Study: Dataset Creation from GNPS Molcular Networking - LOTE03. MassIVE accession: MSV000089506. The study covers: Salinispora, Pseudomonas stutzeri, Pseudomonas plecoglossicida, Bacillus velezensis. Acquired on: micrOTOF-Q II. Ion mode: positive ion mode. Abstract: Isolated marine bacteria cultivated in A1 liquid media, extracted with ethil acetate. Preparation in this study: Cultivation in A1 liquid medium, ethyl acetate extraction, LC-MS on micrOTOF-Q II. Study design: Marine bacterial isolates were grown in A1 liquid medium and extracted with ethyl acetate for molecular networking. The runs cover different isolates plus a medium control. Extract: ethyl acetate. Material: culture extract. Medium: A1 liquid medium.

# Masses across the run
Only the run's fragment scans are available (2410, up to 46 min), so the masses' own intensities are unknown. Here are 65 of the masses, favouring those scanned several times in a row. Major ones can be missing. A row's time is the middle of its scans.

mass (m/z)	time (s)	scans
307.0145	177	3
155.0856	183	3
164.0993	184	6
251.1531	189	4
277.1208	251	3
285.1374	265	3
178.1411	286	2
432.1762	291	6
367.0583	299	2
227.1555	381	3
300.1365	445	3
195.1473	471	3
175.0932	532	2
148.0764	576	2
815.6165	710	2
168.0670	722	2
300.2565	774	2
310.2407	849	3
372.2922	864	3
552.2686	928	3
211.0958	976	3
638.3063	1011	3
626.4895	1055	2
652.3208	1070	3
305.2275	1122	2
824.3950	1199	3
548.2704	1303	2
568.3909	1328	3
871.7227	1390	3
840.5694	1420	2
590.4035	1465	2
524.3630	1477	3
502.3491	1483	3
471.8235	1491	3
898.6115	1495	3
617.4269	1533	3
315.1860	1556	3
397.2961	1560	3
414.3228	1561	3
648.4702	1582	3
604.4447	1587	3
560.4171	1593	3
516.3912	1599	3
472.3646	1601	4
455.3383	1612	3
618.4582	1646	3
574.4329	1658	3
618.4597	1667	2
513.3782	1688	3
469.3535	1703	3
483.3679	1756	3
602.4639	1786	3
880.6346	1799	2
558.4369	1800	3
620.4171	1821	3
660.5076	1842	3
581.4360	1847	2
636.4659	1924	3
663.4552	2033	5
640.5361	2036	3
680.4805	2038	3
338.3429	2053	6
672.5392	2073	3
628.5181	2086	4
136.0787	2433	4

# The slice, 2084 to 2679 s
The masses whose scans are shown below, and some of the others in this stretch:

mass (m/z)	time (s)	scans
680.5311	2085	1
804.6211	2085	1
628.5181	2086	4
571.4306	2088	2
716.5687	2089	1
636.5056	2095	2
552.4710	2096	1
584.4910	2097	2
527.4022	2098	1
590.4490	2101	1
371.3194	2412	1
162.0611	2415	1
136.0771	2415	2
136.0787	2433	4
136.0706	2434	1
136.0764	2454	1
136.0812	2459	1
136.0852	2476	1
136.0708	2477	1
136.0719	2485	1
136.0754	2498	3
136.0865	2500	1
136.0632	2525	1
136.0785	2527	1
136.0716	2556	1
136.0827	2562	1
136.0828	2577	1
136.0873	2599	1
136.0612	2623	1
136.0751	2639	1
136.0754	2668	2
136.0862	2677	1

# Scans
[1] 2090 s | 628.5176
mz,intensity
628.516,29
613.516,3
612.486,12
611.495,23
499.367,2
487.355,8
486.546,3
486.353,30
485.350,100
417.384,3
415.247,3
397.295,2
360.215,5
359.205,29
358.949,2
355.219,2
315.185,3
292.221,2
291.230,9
Candidate ion formulas, none certain: C36H70NO7+ 0.37.

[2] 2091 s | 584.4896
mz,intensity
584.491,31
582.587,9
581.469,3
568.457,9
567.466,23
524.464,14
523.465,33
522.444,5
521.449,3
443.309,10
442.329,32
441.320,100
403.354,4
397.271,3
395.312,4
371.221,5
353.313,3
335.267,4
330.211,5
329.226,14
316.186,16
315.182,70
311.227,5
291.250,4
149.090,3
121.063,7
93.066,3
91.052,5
Mass differences fit NH3 to 567.466, C2H4O2 to 524.464.

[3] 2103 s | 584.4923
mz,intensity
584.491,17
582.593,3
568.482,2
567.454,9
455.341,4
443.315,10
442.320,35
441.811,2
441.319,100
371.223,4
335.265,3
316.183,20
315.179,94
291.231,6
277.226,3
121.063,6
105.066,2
Fragment formulas: 441.319 C25H45O6+, 315.179 C16H27O6+, 291.231 C19H31O2+, 121.063 C8H9O+. Best ion formula, uncertain: C34H66NO6+. Confidence 0.68.

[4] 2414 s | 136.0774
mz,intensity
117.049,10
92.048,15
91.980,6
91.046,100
The ion is C8H10NO+. A better scan would help confirm this. Some main peaks are unassigned, so the spectrum may be mixed.

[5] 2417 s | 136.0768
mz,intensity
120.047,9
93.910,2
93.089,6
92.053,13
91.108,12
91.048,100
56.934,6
The ion is C8H10NO+. Some main peaks are unassigned, so the spectrum may be mixed.

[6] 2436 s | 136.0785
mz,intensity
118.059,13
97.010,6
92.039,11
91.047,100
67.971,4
Candidate ion formulas, none certain: C5H14NOS+ 0.17.

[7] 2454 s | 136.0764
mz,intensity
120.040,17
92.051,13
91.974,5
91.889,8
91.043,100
The ion is C8H10NO+. Confidence 0.98.

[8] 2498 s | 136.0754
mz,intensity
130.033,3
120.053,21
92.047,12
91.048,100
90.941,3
Best ion formula, uncertain: C8H10NO+. A better scan would help confirm this. Some main peaks are unassigned, so the spectrum may be mixed.

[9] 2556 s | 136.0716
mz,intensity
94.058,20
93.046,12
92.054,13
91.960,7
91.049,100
Mass differences fit CH3NO to 91.049. Best ion formula, uncertain: C3H10N3O3+. Confidence 0.51.

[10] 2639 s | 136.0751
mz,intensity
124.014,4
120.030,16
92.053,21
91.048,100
The ion is C8H10NO+. A better scan would help confirm this. Some main peaks are unassigned, so the spectrum may be mixed.

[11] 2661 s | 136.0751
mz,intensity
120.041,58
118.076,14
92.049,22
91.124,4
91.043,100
The ion is C8H10NO+. Confidence 0.98.

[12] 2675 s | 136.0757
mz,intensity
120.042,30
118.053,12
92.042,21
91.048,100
Best ion formula, uncertain: C8H10NO+. Some main peaks are unassigned, so the spectrum may be mixed.

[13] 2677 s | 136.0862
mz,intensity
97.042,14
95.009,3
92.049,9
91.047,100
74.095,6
Small ions: 74.095 C4H12N+.

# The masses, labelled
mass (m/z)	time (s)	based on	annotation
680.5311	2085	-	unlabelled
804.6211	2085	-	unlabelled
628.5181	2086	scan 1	unlabelled
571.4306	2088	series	probably an ethoxylated polymer, in a series 44.026 Da apart in neutral mass
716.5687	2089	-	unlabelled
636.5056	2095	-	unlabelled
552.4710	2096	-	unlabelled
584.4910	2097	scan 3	tentatively C34H66NO6+
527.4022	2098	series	probably an ethoxylated polymer, in a series 44.026 Da apart in neutral mass
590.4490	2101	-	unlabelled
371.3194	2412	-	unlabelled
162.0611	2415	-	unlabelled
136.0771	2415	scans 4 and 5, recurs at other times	probably C8H10NO+ (the spectrum may be mixed) (perhaps background, or a peak's tail)
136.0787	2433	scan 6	unlabelled
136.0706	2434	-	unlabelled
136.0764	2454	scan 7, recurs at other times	C8H10NO+ (perhaps background, or a peak's tail)
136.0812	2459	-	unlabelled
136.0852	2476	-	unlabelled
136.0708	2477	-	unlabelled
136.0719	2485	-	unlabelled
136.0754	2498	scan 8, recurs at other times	tentatively C8H10NO+ (the spectrum may be mixed) (perhaps background, or a peak's tail)
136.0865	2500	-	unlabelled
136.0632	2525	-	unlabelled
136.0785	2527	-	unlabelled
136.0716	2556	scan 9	tentatively C3H10N3O3+
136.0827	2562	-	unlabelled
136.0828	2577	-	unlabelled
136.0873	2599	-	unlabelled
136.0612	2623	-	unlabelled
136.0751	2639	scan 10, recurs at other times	probably C8H10NO+ (the spectrum may be mixed) (perhaps background, or a peak's tail)
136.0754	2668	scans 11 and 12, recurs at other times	C8H10NO+ (perhaps background, or a peak's tail)
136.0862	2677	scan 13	unlabelled